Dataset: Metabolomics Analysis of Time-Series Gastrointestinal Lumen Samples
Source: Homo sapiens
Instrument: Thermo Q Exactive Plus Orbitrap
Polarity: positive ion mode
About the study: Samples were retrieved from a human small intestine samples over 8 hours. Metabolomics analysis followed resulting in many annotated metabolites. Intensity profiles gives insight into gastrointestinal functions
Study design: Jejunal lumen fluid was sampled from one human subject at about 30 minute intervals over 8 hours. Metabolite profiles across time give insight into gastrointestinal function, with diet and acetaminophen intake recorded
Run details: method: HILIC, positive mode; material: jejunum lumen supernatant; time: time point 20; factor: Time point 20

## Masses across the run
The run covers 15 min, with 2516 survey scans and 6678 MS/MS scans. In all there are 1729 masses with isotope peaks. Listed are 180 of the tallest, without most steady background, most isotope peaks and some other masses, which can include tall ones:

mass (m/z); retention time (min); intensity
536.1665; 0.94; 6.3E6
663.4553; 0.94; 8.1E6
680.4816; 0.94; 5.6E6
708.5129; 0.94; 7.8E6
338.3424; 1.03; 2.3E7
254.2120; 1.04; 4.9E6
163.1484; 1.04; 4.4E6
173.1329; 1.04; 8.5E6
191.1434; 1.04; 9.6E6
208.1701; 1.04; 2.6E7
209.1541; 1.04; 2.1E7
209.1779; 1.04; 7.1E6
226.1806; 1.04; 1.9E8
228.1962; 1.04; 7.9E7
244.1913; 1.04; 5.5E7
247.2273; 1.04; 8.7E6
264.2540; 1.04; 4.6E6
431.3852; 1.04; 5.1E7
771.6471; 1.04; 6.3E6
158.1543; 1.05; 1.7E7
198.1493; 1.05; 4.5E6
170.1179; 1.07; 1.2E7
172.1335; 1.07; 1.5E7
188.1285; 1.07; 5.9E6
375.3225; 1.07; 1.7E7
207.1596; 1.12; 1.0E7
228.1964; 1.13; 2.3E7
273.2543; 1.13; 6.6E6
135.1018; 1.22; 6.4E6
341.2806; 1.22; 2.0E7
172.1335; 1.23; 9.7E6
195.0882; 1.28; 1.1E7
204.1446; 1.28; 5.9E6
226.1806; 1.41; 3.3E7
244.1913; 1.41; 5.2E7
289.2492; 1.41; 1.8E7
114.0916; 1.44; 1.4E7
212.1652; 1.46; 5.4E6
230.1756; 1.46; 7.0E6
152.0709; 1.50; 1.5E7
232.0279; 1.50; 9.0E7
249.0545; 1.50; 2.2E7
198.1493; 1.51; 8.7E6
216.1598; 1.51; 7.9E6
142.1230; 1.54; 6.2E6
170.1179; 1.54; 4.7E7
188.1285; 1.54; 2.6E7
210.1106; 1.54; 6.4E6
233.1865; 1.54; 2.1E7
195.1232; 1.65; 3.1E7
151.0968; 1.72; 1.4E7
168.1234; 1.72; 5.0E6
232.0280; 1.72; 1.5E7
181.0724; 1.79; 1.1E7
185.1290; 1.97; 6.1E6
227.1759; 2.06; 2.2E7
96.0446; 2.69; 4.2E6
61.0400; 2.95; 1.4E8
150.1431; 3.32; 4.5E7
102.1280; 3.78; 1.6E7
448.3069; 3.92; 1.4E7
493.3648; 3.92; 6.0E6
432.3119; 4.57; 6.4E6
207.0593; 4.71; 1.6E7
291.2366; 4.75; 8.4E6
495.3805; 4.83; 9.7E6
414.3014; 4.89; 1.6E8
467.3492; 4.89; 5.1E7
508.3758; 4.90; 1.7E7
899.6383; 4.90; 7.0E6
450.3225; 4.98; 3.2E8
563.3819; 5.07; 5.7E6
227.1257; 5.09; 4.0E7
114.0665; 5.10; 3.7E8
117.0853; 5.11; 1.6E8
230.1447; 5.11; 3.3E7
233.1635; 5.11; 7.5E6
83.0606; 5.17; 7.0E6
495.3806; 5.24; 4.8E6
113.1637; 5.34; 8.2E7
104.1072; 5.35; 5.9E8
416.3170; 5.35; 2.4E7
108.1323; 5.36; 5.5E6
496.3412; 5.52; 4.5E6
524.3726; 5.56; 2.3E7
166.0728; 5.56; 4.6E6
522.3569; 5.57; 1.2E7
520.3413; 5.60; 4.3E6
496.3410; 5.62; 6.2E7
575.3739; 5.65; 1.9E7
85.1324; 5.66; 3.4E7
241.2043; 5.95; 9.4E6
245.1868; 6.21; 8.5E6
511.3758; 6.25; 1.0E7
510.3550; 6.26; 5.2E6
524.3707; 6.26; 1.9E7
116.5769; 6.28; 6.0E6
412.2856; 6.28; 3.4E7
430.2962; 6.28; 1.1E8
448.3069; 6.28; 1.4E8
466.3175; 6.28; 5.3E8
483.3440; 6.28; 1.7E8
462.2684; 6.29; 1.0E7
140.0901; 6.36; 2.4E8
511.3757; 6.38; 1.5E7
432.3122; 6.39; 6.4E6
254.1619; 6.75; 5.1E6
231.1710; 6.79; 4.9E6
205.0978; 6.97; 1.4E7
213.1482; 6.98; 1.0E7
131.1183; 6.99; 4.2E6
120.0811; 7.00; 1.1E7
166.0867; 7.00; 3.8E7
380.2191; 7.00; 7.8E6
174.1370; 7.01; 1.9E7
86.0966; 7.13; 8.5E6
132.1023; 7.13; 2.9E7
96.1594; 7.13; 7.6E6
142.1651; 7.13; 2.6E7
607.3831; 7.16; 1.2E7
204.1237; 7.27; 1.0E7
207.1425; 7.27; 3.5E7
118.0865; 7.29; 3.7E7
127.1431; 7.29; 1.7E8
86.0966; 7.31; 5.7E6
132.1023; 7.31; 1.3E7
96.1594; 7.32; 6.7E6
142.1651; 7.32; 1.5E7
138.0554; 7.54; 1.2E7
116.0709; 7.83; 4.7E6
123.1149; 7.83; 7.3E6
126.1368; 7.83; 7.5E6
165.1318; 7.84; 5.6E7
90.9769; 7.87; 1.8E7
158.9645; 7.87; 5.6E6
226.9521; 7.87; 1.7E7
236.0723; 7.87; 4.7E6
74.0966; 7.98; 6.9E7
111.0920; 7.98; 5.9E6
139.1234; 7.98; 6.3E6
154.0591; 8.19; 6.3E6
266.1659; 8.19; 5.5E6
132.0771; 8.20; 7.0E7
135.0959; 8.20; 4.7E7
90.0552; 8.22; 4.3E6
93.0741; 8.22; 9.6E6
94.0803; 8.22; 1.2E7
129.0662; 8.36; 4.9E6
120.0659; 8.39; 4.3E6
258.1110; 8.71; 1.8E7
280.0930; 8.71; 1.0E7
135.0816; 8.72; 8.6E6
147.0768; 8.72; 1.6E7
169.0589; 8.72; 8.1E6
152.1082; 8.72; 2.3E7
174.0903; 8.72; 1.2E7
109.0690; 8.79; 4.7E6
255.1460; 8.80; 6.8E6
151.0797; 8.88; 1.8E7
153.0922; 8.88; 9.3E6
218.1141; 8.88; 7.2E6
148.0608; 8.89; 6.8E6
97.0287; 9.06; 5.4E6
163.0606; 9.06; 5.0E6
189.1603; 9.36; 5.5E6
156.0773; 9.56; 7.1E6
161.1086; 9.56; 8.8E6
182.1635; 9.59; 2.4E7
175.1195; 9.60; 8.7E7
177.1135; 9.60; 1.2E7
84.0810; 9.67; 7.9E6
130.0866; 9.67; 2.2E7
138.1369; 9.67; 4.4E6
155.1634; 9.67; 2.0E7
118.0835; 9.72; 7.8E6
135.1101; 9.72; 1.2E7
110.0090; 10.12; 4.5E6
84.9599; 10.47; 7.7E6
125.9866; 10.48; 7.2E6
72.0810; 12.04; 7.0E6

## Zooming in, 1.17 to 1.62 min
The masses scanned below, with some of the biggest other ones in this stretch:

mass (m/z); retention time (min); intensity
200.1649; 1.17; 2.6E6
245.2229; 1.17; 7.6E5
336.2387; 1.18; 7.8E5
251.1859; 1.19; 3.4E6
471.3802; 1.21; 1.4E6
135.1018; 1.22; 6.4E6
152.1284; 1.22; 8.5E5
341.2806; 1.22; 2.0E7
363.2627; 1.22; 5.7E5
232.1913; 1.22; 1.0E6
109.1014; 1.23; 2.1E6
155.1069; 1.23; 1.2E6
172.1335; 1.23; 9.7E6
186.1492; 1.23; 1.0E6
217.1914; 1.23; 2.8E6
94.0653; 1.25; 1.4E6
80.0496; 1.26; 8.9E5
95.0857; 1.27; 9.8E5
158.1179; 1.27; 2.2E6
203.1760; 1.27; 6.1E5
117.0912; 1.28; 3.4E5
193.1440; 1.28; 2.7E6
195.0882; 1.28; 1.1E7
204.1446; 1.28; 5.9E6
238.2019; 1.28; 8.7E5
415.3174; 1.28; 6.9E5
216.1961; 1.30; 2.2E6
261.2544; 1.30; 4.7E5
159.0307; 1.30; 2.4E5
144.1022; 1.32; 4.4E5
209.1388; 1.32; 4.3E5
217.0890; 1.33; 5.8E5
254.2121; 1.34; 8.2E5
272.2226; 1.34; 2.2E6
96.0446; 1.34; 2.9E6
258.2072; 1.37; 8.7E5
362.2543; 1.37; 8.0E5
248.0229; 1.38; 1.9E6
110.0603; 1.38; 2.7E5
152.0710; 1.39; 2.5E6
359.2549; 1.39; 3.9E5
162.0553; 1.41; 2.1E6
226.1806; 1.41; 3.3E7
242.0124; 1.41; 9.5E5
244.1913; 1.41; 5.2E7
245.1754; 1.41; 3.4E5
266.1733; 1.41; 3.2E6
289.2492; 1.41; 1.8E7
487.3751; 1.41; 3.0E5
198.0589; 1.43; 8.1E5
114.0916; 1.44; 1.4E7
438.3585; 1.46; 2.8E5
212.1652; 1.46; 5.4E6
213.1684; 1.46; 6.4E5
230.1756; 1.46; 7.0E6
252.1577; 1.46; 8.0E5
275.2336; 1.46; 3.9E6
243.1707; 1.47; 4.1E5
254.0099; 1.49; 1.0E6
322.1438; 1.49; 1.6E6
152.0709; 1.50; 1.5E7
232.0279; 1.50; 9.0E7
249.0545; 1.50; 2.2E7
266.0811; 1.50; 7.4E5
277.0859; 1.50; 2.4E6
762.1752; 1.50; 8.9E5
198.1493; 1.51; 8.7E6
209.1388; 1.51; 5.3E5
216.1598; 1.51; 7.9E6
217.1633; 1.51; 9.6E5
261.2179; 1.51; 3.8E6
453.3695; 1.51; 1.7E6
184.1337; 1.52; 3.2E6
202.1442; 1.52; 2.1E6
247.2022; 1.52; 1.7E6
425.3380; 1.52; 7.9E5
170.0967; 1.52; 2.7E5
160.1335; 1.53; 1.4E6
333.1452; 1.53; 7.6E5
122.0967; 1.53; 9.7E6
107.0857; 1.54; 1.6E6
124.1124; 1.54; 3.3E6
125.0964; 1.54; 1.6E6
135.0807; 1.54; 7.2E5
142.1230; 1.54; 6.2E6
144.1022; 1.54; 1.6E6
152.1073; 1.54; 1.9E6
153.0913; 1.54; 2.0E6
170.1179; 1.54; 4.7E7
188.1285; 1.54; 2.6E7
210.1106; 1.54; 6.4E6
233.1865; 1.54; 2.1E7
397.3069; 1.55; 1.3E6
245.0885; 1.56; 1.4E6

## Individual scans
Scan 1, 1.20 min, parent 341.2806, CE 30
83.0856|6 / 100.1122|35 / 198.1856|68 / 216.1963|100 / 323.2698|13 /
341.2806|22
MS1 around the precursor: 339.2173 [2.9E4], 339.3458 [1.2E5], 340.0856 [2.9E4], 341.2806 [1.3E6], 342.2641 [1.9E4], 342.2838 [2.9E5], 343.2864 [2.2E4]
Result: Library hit: CUDA (internal standard); C19H36N2O3; [M+H]+; O=C(O)CCCCCCCCCCCN=C(O)NC1CCCCC1. Chain, branch and double-bond positions are not determined. Class: Lipids and lipid-like molecules / Fatty Acyls.
Annotated peaks:
  341.2806 C19H37N2O3+ precursor
  323.2698 C19H35N2O2+ loss of H2O
  216.1963 C12H26NO2+
  198.1856 C12H24NO+
  100.1122 C6H14N+
  83.0856 C6H11+

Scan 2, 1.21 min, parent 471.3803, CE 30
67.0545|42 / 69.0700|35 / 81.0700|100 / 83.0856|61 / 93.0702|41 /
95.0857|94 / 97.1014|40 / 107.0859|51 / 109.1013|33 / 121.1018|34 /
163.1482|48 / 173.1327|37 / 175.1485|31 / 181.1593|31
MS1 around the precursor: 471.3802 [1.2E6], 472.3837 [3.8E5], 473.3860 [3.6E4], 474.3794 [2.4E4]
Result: Candidate ion formulas, none certain: C26H51N2O5+, score 0.84. Assuming C26H51N2O5+: fragments: 181.1593 C12H21O+, 175.1485 C13H19+, 173.1327 C13H17+, 163.1482 C12H19+, 121.1018 C9H13+, 109.1013 C8H13+, 107.0859 C8H11+, 97.1014 C7H13+, 95.0857 C7H11+, 93.0702 C7H9+, 83.0856 C6H11+, 81.0700 C6H9+, 69.0700 C5H9+, 67.0545 C5H7+.

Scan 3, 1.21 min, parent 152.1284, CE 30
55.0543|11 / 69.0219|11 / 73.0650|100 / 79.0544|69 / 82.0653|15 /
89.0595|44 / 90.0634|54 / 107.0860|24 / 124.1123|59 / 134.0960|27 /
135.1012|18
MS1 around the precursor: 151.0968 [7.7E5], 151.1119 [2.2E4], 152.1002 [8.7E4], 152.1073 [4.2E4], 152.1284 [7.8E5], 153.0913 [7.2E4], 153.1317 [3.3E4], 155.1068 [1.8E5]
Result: [M+NH4]+ of C6H14O3, probably 2-(2-Ethoxyethoxy)ethanol, CCOCCOCCO.

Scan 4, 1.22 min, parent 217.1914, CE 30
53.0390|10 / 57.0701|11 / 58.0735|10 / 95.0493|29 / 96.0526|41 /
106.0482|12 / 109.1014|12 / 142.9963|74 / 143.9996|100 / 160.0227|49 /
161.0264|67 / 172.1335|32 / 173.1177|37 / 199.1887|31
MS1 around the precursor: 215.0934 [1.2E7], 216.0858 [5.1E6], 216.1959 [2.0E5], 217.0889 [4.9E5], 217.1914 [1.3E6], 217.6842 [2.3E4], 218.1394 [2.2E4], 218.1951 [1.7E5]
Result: Best ion formula, uncertain: C11H25N2O2+. This ion alone may not settle the call. Some main peaks are unassigned, so the spectrum may be mixed.

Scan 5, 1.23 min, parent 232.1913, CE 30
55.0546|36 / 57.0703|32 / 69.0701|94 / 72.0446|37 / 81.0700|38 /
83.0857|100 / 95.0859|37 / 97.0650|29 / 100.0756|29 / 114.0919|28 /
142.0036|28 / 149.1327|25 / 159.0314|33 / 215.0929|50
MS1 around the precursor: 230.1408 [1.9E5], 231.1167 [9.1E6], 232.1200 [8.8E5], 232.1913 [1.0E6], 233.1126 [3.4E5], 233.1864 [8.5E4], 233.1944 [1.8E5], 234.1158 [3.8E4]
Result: Likely formula C12H25NO3 ([M+H]+, ion C12H26NO3+). Estimated probability 0.78.
Annotated peaks:
  149.1327 C11H17+
  114.0919 C6H12NO+
  100.0756 C5H10NO+
  97.0650 C6H9O+
  95.0859 C7H11+
  83.0857 C6H11+
  81.0700 C6H9+
  72.0446 C3H6NO+
  69.0701 C5H9+
  57.0703 C4H9+
  55.0546 C4H7+

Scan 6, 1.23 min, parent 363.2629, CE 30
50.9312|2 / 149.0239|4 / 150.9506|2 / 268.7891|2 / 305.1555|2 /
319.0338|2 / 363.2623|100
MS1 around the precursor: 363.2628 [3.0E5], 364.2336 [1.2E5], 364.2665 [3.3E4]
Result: Comes out with scan 1, and the two masses fit one molecule, C19H36N2O3, as [M+H]+ there and [M+Na]+ here. The ion is then C19H36N2NaO3+.

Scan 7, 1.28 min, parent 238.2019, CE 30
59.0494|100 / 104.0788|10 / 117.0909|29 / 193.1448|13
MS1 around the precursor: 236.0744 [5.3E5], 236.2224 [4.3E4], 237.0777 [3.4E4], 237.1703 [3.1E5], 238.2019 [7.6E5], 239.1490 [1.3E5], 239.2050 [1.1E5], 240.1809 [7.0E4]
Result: Likely formula C11H24O4 ([M+NH4]+, ion C11H28NO4+). Estimated probability 0.80. Likely class: Organooxygen compounds.
Annotated peaks:
  193.1448 C9H21O4+ loss of C2H7N
  117.0909 C6H13O2+
  59.0494 C3H7O+

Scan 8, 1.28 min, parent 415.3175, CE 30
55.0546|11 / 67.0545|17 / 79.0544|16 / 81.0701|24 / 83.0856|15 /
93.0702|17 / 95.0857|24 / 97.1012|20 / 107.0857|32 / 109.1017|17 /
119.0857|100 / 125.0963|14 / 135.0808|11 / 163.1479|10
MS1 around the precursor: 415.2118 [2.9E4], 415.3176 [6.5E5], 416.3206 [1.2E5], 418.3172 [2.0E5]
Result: Candidate ion formulas, none certain: C22H43N2O5+, score 0.83. If right, neutral C22H42N2O5, [M+H]+. Assuming C22H43N2O5+: fragment formulas: 163.1479 C12H19+, 135.0808 C9H11O+, 125.0963 C8H13O+, 119.0857 C9H11+, 109.1017 C8H13+, 107.0857 C8H11+, 97.1012 C7H13+, 95.0857 C7H11+, 93.0702 C7H9+, 83.0856 C6H11+, 81.0701 C6H9+, 79.0544 C6H7+, 67.0545 C5H7+, 55.0546 C4H7+.

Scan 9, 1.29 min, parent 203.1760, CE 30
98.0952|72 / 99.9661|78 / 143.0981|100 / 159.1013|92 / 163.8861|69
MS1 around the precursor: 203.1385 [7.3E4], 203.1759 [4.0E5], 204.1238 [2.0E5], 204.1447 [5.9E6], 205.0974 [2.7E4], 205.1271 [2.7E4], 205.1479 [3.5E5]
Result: Ion formula C10H23N2O2+; adduct and structure open. This ion alone may not settle the call.

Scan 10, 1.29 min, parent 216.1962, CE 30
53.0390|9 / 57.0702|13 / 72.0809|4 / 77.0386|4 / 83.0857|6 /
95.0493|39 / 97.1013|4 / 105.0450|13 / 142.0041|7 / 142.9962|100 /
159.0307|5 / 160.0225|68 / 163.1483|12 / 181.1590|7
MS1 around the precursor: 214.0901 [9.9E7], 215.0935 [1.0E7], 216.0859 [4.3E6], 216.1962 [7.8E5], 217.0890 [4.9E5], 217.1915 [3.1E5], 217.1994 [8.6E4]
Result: Best ion formula, uncertain: C12H26NO2+. Some main peaks are unassigned, so the spectrum may be mixed. The spectrum may be mixed.

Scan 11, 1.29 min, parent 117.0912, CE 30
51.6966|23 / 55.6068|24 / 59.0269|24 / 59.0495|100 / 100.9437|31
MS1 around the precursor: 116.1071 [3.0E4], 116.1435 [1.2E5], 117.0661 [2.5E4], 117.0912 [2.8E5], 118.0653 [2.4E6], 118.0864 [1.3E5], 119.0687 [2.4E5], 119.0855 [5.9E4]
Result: Appears at about the same time as scan 7, whose fragments include this mass, so it may be a piece formed before the scan. From this scan alone: Ion formula C6H13O2+; adduct and structure open. Some main peaks are unassigned, so the spectrum may be mixed.

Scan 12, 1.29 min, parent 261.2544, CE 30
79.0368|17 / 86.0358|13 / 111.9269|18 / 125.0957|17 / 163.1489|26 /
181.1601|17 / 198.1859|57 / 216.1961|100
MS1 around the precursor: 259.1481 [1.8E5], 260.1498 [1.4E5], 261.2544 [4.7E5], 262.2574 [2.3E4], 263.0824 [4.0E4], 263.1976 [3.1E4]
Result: Best ion formula, uncertain: C14H33N2O2+. Estimated probability 0.76.
Annotated peaks:
  216.1961 C12H26NO2+ loss of C2H7N
  198.1859 C12H24NO+
  125.0957 C8H13O+

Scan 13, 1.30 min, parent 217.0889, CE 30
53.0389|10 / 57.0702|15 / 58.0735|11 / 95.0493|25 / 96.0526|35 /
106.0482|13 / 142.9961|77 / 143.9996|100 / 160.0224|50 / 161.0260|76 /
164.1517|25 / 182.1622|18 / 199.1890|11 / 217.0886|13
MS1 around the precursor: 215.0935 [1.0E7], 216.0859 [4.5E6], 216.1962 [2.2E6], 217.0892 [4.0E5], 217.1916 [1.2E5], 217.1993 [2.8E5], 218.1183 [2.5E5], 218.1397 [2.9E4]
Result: Probably not a sample metabolite as such: magnesium adduct ion, MgC4H16N3O4Na+. Estimated probability 0.55. The spectrum may be mixed.

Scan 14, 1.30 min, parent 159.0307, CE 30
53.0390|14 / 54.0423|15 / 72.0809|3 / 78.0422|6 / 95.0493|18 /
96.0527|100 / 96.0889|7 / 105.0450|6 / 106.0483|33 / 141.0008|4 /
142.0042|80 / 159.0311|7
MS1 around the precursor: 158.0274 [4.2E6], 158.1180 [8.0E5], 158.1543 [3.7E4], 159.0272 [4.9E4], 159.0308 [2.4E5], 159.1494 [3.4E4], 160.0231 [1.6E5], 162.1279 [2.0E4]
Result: Neutral losses: NH3 to 142.0042. By mass alone: 95.0493 C6H7O+, 53.0390 C4H5+.

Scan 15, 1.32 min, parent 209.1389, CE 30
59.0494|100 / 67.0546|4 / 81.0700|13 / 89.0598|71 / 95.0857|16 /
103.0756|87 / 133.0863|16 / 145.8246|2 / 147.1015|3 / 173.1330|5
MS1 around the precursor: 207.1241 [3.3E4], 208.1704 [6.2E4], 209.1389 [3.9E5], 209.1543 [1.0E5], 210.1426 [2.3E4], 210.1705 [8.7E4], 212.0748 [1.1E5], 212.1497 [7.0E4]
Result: [M+H]+ of C9H20O5, probably COCCOCCOCCOCCO. Estimated probability 0.82. Likely class: Organooxygen compounds.
Annotated peaks:
  133.0863 C6H13O3+ loss of C3H8O2
  103.0756 C5H11O2+ from *CCOCCOC
  95.0857 C7H11+
  89.0598 C4H9O2+
  81.0700 C6H9+
  67.0546 C5H7+
  59.0494 C3H7O+
Possible structures for C9H20O5 [M+H]+ (probability):
  COCCOCCOCCOCCO, p=0.82
  none of these, p=0.18

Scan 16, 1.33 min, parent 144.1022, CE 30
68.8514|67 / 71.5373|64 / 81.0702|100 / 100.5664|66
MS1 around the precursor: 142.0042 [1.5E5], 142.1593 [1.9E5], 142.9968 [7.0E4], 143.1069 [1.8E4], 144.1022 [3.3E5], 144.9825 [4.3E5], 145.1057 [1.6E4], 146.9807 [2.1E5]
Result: Ion formula C7H14NO2+; adduct and structure open. A better scan would help confirm this. Some main peaks are unassigned, so the spectrum may be mixed.

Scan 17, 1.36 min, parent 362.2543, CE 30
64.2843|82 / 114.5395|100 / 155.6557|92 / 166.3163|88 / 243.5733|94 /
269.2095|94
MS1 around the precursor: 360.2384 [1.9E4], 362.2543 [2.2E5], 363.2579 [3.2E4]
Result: Best ion formula, uncertain: C18H36NO6+. This ion alone may not settle the call. Some main peaks are unassigned, so the spectrum may be mixed.

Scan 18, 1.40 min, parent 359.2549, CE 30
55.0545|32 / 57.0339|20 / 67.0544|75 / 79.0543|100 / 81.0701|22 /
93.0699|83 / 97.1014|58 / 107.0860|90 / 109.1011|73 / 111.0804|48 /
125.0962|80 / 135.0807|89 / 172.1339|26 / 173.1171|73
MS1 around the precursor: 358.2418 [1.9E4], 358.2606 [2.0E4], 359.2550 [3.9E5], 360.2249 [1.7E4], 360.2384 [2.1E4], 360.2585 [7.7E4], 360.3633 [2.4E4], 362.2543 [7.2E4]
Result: Candidate ion formulas, none certain: C18H35N2O5+, score 0.72. If right, neutral C18H34N2O5, [M+H]+. Assuming C18H35N2O5+: fragments: 173.1171 C9H17O3+, 172.1339 C9H18NO2+, 135.0807 C9H11O+, 125.0962 C8H13O+, 111.0804 C7H11O+, 109.1011 C8H13+, 107.0860 C8H11+, 97.1014 C7H13+, 93.0699 C7H9+, 81.0701 C6H9+, 79.0543 C6H7+, 67.0544 C5H7+, 57.0339 C3H5O+, 55.0545 C4H7+.

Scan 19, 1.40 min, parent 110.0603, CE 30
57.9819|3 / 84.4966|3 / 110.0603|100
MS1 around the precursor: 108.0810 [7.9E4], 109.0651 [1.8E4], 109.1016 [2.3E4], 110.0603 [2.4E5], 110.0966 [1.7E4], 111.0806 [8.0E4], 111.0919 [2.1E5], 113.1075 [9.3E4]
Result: Ion formula C6H8NO+; adduct and structure open. May be an in-source fragment.

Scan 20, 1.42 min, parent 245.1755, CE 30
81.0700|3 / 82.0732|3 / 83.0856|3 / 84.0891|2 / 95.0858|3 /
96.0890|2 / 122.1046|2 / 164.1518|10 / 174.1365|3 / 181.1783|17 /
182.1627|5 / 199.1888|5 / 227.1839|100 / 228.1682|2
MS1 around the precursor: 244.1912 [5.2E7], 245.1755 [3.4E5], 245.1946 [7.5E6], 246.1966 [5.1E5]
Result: Best ion formula, uncertain: C13H25O4+. Some main peaks are unassigned, so the spectrum may be mixed. The spectrum may be mixed.

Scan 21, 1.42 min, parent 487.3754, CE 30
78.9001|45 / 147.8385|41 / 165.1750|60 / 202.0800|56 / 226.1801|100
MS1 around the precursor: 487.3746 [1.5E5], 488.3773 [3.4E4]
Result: Best ion formula, uncertain: C26H51N2O6+. Some main peaks are unassigned, so the spectrum may be mixed.

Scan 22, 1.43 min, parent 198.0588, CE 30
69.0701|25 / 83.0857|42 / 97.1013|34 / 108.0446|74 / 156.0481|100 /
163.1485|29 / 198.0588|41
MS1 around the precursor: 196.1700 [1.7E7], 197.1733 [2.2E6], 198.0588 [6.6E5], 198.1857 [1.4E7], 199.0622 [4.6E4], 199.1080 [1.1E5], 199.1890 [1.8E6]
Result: Best ion formula, uncertain: C9H12NO2S+. Estimated probability 0.80. The spectrum may be mixed.
Annotated peaks:
  198.0588 C9H12NO2S+ precursor
  156.0481 C7H10NOS+ loss of C2H2O
  108.0446 C6H6NO+ loss of C3H6OS
  83.0857 C6H11+
  69.0701 C5H9+

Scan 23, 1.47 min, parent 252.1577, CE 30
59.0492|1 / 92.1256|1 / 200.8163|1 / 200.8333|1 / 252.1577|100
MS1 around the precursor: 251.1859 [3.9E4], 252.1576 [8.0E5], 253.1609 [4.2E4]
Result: Ion formula C12H23NNaO3+; adduct and structure open. This ion alone may not settle the call.

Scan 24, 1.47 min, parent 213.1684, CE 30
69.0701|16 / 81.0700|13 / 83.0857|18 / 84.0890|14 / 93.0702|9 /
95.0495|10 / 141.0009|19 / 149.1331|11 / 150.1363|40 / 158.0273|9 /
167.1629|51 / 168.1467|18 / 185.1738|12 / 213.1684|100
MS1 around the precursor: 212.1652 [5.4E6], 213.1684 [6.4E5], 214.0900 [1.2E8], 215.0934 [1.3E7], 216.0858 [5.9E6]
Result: Neutral losses: CO to 185.1738, CH3NO to 168.1467, CH2O2 to 167.1629. By mass alone: 83.0857 C6H11+, 81.0700 C6H9+, 69.0701 C5H9+.

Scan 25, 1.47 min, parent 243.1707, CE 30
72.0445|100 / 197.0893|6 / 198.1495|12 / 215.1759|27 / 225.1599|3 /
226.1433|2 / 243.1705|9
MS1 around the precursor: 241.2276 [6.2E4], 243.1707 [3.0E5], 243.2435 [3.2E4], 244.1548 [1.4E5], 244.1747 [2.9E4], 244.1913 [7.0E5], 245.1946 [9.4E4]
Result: Best ion formula, uncertain: C12H23N2O3+. A better scan would help confirm this. Estimated probability 0.73.
Annotated peaks:
  243.1705 C12H23N2O3+ precursor
  215.1759 C11H23N2O2+ loss of CO
  198.1495 C11H20NO2+ loss of CH3NO
  72.0445 C3H6NO+

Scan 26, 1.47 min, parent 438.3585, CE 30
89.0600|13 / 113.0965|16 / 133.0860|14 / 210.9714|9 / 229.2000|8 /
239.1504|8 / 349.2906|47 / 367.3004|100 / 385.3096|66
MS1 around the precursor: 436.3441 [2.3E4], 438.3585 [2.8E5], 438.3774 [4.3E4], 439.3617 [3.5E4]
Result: Tentatively CCC(=O)CCC(C)C1CCC2C3C(O)CC4CC(O)CCC4(C)C3CC(O)C12C (C26H44O4, [M+NH4]+). Estimated probability 0.52. Likely class: Steroids and steroid derivatives.
Annotated peaks:
  367.3004 C26H39O+
  349.2906 C26H37+
  113.0965 C7H13O+
Possible structures for C26H44O4 [M+NH4]+ (probability):
  CCC(=O)CCC(C)C1CCC2C3C(O)CC4CC(O)CCC4(C)C3CC(O)C12C, p=0.52
  none of these, p=0.48

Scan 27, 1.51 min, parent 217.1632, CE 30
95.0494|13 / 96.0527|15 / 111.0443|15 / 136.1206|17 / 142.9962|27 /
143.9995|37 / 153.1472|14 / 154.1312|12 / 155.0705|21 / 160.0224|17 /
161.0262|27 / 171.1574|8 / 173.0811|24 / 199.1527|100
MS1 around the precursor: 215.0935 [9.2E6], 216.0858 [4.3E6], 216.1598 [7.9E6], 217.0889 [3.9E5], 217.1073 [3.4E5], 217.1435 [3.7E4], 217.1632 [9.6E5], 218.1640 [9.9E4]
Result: Neutral losses: H2O to 199.1527, CH2O2 + H2O to 153.1472.

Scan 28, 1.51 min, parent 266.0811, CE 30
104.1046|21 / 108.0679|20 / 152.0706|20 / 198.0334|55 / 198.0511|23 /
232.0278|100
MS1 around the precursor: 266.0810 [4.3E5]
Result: Ion formula C8H16N3O5S+; adduct and structure open. This ion alone may not settle the call. Some main peaks are unassigned, so the spectrum may be mixed.

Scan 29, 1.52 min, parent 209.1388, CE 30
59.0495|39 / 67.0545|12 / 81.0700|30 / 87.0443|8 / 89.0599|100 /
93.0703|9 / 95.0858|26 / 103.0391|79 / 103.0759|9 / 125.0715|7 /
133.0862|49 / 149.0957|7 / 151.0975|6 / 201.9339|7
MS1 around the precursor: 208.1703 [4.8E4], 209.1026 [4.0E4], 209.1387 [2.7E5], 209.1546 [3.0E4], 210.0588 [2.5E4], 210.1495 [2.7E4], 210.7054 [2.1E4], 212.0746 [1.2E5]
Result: Likely formula C9H20O5 ([M+H]+, ion C9H21O5+). Estimated probability 0.89. Likely class: Organooxygen compounds.
Annotated peaks:
  151.0975 C6H15O4+ loss of C3H6O
  133.0862 C6H13O3+ loss of C3H8O2
  103.0759 C5H11O2+
  103.0391 C4H7O3+
  95.0858 C7H11+
  93.0703 C7H9+
  89.0599 C4H9O2+
  87.0443 C4H7O2+
  81.0700 C6H9+
  67.0545 C5H7+
  59.0495 C3H7O+
Possible structures for C9H20O5 [M+H]+ (probability):
  COCCOCCOCCOCCO, p=0.17
  3-[2-[2-(2-hydroxyethoxy)ethoxy]ethoxy]propan-1-ol, OCCCOCCOCCOCCO (in silico), p=0.11
  none of these, p=0.72

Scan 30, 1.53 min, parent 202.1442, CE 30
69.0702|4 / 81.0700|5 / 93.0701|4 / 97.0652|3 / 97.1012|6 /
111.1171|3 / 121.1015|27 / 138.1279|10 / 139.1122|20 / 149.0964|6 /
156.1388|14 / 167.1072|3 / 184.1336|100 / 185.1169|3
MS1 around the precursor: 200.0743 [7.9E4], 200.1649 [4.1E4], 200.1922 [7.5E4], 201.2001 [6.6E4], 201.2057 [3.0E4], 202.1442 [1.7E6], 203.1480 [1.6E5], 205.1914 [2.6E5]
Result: Tentatively 10-amino-10-oxodecanoic acid, NC(=O)CCCCCCCCC(=O)O (C10H19NO3, [M+H]+). Estimated probability 0.62. Likely class: Fatty Acyls.
Annotated peaks:
  184.1336 C10H18NO2+ loss of H2O
  156.1388 C9H18NO+ loss of CH2O2
  149.0964 C10H13O+ loss of 2 H2O + NH3
  139.1122 C9H15O+ loss of CH5NO2
  138.1279 C9H16N+ loss of CH2O2 + H2O
  121.1015 C9H13+
  97.1012 C7H13+
  81.0700 C6H9+
  69.0702 C5H9+
Possible structures for C10H19NO3 [M+H]+ (probability):
  10-amino-10-oxodecanoic acid, NC(=O)CCCCCCCCC(=O)O, p=0.62
  8-amino-3,6-dimethyl-8-oxooctanoic acid, CC(CCC(C)CC(=O)O)CC(N)=O, p=0.08
  none of these, p=0.30

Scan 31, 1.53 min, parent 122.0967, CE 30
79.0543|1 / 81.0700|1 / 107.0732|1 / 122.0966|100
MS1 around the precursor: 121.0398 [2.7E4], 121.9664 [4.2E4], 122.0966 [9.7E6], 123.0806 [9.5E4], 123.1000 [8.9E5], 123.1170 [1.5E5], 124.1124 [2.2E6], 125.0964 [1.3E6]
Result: Ion formula C8H12N+; adduct and structure open. Estimated probability 1.00. Likely class: Pyridines and derivatives.
Annotated peaks:
  122.0966 C8H12N+ precursor
  107.0732 C7H9N+•
  81.0700 C6H9+ loss of C2H3N
  79.0543 C6H7+ loss of C2H5N

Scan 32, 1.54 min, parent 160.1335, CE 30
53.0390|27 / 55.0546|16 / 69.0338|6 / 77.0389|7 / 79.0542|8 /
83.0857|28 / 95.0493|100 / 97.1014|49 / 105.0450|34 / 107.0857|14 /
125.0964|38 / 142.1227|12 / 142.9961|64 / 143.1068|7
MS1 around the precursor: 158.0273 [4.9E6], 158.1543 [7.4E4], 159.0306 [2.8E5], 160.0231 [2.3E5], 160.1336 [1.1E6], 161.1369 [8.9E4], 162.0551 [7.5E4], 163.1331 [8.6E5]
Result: Ion formula C8H18NO2+; adduct and structure open. Some main peaks are unassigned, so the spectrum may be mixed.

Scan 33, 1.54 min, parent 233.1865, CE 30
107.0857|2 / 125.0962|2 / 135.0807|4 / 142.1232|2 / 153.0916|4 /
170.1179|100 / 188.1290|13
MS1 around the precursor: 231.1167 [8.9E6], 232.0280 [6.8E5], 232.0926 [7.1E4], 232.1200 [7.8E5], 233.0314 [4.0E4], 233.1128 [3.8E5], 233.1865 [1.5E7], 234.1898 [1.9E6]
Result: Likely formula C11H21NO3 ([M+NH4]+, ion C11H25N2O3+). Estimated probability 0.86.
Annotated peaks:
  188.1290 C9H18NO3+ loss of C2H7N
  170.1179 C9H16NO2+
Possible structures for C11H21NO3 [M+NH4]+ (probability):
  CN(C)C(=O)CCCCCCCC(=O)O (in silico), p=0.08
  ethyl 9-amino-9-oxononanoate, CCOC(=O)CCCCCCCC(N)=O, p=0.06
  none of these, p=0.86

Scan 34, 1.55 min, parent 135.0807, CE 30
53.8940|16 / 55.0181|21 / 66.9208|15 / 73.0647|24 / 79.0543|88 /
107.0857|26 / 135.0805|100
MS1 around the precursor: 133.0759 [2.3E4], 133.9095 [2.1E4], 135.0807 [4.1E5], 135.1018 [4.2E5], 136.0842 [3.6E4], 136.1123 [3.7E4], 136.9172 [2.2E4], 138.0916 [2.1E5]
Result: Likely formula C9H10O ([M+H]+, ion C9H11O+). Estimated probability 0.70. The spectrum may be mixed.
Annotated peaks:
  135.0805 C9H11O+ precursor
  107.0857 C8H11+ loss of CO
  79.0543 C6H7+ loss of C3H4O
  55.0181 C3H3O+ loss of C6H8

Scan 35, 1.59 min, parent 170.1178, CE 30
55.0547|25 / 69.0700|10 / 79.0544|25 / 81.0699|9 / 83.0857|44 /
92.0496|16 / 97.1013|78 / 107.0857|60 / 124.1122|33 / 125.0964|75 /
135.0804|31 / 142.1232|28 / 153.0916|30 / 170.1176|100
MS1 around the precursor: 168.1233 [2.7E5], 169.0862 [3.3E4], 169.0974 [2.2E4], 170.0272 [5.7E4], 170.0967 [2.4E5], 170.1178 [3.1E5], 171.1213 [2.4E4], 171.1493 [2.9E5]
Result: Ion formula C9H16NO2+; adduct and structure open. Estimated probability 1.00.
Annotated peaks:
  170.1176 C9H16NO2+ precursor
  153.0916 C9H13O2+ loss of NH3
  142.1232 C8H16NO+ loss of CO
  135.0804 C9H11O+ loss of H2O + NH3
  125.0964 C8H13O+ loss of CH3NO
  124.1122 C8H14N+ loss of CH2O2
  107.0857 C8H11+ loss of CH5NO2
  97.1013 C7H13+ loss of C2H3NO2
  92.0496 C6H6N+
  83.0857 C6H11+ loss of C3H5NO2
  81.0699 C6H9+ loss of C3H7NO2
  79.0544 C6H7+ loss of C3H9NO2
  69.0700 C5H9+
  55.0547 C4H7+

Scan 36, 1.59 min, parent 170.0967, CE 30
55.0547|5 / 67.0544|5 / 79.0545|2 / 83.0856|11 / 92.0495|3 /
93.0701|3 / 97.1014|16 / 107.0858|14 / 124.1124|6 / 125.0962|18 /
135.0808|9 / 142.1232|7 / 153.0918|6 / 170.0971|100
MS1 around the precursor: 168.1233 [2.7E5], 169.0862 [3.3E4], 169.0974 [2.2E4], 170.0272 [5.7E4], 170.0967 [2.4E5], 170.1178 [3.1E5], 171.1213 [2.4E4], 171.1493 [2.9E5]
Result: Best ion formula, uncertain: C12H12N+. A better scan would help confirm this. The spectrum may be mixed.

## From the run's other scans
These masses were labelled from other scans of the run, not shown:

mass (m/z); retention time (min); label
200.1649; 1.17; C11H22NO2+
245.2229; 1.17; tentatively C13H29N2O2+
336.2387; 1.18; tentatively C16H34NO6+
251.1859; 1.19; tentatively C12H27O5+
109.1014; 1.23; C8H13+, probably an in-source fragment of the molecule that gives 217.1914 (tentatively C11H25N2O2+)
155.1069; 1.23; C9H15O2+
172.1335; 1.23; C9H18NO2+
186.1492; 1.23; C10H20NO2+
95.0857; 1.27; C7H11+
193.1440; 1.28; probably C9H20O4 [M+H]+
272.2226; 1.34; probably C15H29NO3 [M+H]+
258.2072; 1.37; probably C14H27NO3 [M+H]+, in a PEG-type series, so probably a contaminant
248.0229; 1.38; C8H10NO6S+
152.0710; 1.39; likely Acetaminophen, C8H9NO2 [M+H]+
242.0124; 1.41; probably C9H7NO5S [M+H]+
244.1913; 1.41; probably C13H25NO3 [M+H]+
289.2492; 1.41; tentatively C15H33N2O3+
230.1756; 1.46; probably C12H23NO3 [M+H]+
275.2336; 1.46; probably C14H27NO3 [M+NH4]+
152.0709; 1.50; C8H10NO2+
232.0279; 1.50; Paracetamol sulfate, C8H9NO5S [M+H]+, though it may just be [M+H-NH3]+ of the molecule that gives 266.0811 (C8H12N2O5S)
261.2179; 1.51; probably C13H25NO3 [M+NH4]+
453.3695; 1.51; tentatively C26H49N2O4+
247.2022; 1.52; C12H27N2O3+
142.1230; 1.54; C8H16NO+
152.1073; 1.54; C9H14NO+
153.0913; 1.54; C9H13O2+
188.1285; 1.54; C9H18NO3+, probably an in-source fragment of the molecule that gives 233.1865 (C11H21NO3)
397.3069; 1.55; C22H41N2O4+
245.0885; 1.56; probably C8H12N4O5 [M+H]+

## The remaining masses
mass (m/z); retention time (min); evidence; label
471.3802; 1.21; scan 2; unknown
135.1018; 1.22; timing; probably [M+H]+ of the molecule that gives 152.1284 (likely 2-(2-Ethoxyethoxy)ethanol), usually a lab contaminant
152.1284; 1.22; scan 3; likely 2-(2-Ethoxyethoxy)ethanol, C6H14O3 [M+NH4]+, usually a lab contaminant
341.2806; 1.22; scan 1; putatively CUDA (internal standard) or an isomer, C19H36N2O3 [M+H]+, often an added standard
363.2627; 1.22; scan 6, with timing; probably [M+Na]+ of the molecule that gives 341.2806 (putatively CUDA (internal standard) or an isomer), often an added standard
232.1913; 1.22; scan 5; probably C12H25NO3 [M+H]+
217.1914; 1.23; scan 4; tentatively C11H25N2O2+ (the spectrum may be mixed)
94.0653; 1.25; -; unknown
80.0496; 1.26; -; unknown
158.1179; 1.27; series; likely a PEG-type polymer or detergent, one of a series with steps of C2H4O
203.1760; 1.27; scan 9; probably C10H23N2O2+
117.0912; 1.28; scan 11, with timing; C6H13O2+, probably an in-source fragment of the molecule that gives 238.2019 (C11H24O4)
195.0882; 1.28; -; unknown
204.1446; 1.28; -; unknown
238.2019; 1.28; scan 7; probably C11H24O4 [M+NH4]+
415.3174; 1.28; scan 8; unknown
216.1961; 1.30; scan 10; tentatively C12H26NO2+ (the spectrum may be mixed)
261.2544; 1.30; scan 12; tentatively C14H33N2O2+
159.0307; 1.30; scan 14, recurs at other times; unknown (perhaps background, or a peak's tail)
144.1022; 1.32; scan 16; probably C7H14NO2+ (the spectrum may be mixed)
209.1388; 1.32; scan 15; likely COCCOCCOCCOCCO, C9H20O5 [M+H]+, usually a lab contaminant
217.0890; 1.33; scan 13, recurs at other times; probably a magnesium adduct ion (perhaps background, or a peak's tail)
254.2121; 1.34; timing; probably [M+H-H2O]+ of the molecule that gives 272.2226 (C15H29NO3)
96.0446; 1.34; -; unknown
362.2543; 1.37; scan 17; tentatively C18H36NO6+ (the spectrum may be mixed)
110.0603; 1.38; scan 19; probably C6H8NO+
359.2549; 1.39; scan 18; unknown
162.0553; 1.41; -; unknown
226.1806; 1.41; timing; probably [M+H-H2O]+ of the molecule that gives 244.1913 (C13H25NO3)
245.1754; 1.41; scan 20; tentatively C13H25O4+ (the spectrum may be mixed)
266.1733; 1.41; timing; probably [M+Na]+ of the molecule that gives 244.1913 (C13H25NO3)
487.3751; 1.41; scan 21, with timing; probably [2M+H]+ of the molecule that gives 244.1913 (C13H25NO3)
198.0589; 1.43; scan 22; tentatively C9H12NO2S+ (the spectrum may be mixed)
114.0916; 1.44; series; likely a PEG-type polymer or detergent, one of a series with steps of C2H4O
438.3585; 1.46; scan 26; tentatively CCC(=O)CCC(C)C1CCC2C3C(O)CC4CC(O)CCC4(C)C3CC(O)C12C, C26H44O4 [M+NH4]+
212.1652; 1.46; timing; probably [M+H-H2O]+ of the molecule that gives 230.1756 (C12H23NO3)
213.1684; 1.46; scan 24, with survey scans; probably an isotope peak of 212.1652
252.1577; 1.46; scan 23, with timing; probably [M+Na]+ of the molecule that gives 230.1756 (C12H23NO3)
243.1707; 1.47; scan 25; tentatively C12H23N2O3+
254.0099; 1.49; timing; probably [M+Na]+ of the molecule that gives 232.0279 (Paracetamol sulfate)
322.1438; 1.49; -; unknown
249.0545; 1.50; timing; probably [M+NH4]+ of the molecule that gives 232.0279 (Paracetamol sulfate)
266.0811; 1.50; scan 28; probably C8H16N3O5S+ (the spectrum may be mixed)
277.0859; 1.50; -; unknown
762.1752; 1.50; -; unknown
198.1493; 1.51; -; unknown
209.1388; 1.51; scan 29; probably C9H20O5 [M+H]+
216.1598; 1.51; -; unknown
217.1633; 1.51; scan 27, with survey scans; probably an isotope peak of 216.1598
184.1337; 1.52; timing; probably [M+H-H2O]+ of the molecule that gives 202.1442 (tentatively 10-amino-10-oxodecanoic acid), though it lies in a PEG-type series
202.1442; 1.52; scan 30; tentatively 10-amino-10-oxodecanoic acid, C10H19NO3 [M+H]+, though it lies in a PEG-type series
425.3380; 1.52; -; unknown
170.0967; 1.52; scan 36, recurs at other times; tentatively C12H12N+ (the spectrum may be mixed) (perhaps background, or a peak's tail)
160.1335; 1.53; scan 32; probably C8H18NO2+ (the spectrum may be mixed), which with 125.0964 and 107.0857 fits [M+NH4]+ of C8H14O2
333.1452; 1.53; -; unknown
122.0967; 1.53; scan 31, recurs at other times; C8H12N+ (perhaps background, or a peak's tail)
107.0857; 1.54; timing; probably [M+H-2H2O]+ of the molecule that gives 160.1335 (C8H14O2)
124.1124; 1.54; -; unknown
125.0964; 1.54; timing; probably [M+H-H2O]+ of the molecule that gives 160.1335 (C8H14O2)
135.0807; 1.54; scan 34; probably C9H10O [M+H]+ (the spectrum may be mixed)
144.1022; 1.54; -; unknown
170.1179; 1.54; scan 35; C9H16NO2+
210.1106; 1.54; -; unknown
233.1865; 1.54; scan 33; probably C11H21NO3 [M+NH4]+

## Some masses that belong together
- At 1.22 min, 2 masses probably come from one molecule, putatively CUDA (internal standard) or an isomer (C19H36N2O3), often an added standard: 341.2806 [M+H]+ and 363.2627 [M+Na]+.
- At 1.22 min, 2 masses probably come from one molecule, likely 2-(2-Ethoxyethoxy)ethanol (C6H14O3), usually a lab contaminant: 152.1284 [M+NH4]+ and 135.1018 [M+H]+.
- At 1.28 min, 2 masses probably come from one molecule, C11H24O4: 238.2019 [M+NH4]+ and 117.0912 fragment.
- At 1.34 min, 2 masses probably come from one molecule, C15H29NO3: 272.2226 [M+H]+ and 254.2121 [M+H-H2O]+.
- At 1.41 min, 4 masses probably come from one molecule, C13H25NO3: 244.1913 [M+H]+, 266.1733 [M+Na]+, 226.1806 [M+H-H2O]+ and 487.3751 [2M+H]+.
- At 1.46 min, 3 masses probably come from one molecule, C12H23NO3: 230.1756 [M+H]+, 252.1577 [M+Na]+ and 212.1652 [M+H-H2O]+.
- At 1.50 min, 3 masses probably come from one molecule, Paracetamol sulfate (C8H9NO5S): 232.0279 [M+H]+, 254.0099 [M+Na]+ and 249.0545 [M+NH4]+.
- At 1.52 min, 2 masses probably come from one molecule, tentatively 10-amino-10-oxodecanoic acid (C10H19NO3), though it lies in a PEG-type series: 202.1442 [M+H]+ and 184.1337 [M+H-H2O]+.
- At 1.53 min, 3 masses probably come from one molecule, C8H14O2: 160.1335 [M+NH4]+, 125.0964 [M+H-H2O]+ and 107.0857 [M+H-2H2O]+.
- At 1.54 min, 2 masses probably come from one molecule, C11H21NO3: 233.1865 [M+NH4]+ and 188.1285 fragment.